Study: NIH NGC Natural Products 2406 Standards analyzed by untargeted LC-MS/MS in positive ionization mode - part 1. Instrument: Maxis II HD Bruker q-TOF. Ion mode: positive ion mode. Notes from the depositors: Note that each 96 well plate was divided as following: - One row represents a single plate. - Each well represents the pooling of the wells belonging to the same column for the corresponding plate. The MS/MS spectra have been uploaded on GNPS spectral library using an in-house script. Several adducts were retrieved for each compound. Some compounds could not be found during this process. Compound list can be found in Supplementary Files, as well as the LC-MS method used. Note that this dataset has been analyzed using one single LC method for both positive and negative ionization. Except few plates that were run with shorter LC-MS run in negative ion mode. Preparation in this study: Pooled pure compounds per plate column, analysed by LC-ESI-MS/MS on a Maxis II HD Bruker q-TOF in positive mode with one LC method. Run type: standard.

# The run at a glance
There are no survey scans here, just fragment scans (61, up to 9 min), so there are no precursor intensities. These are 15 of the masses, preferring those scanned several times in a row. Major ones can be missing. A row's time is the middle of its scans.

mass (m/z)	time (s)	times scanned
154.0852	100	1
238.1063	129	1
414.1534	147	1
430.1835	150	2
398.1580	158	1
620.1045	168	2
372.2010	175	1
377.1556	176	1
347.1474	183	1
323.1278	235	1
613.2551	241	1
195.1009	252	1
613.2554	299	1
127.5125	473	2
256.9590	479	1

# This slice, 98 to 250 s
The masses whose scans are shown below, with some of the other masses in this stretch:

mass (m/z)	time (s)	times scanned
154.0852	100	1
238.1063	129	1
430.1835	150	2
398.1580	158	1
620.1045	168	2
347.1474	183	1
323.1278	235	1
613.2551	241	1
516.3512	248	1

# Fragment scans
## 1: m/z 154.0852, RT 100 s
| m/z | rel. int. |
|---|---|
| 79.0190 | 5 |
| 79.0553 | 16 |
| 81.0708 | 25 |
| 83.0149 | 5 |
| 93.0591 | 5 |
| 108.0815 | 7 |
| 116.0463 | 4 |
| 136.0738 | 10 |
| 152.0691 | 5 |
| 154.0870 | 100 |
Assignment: Likely formula C8H11NO2 ([M+H]+, ion C8H12NO2+).
Ranked candidates for C8H11NO2 [M+H]+:
4-Deoxypyridoxine, Cc1ncc(CO)c(C)c1O 42%
3-propylidene-Delta1-pyrroline-5-carboxylic acid, CCC=C1C=NC(C(=O)O)C1 15%
other 43%

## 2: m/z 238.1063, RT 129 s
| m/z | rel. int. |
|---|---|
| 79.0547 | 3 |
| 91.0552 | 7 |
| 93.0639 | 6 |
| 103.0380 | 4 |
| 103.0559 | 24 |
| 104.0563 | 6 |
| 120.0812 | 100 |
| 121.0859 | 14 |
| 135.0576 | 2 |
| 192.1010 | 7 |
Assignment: C12H15NO4, seen as [M+H]+; assigned to N-lactoyl-phenylalanine, CC(O)C(=O)NC(Cc1ccccc1)C(=O)O. Class: Carboxylic acids and derivatives.
Ranked candidates for C12H15NO4 [M+H]+:
N-lactoyl-phenylalanine, CC(O)C(=O)NC(Cc1ccccc1)C(=O)O 90%
other 10%

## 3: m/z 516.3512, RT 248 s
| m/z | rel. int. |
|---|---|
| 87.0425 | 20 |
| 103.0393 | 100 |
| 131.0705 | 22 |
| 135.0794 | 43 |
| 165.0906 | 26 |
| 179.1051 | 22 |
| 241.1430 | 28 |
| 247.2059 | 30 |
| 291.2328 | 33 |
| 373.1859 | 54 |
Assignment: Likely formula C27H46O8 ([M+NH4]+, ion C27H50NO8+).
Ranked candidates for C27H46O8 [M+NH4]+:
CCCCCCCCCc1ccc(OCCOCCOCCOCCOCCOCC(=O)O)cc1 40%
CCCCCCC(C)(C)c1ccc(OCCOCCOCCOCCOCCOCC(=O)O)cc1 (in silico) 6%
CCC(C)CCC(CC)c1ccc(OCCOCCOCCOCCOCCOCC(=O)O)cc1 3%
other 51%

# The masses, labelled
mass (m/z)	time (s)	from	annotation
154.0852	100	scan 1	probably C8H11NO2 [M+H]+
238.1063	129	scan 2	N-lactoyl-phenylalanine, C12H15NO4 [M+H]+
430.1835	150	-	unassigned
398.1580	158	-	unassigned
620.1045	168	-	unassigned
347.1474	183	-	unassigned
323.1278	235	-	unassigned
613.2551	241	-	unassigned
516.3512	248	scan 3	probably C27H46O8 [M+NH4]+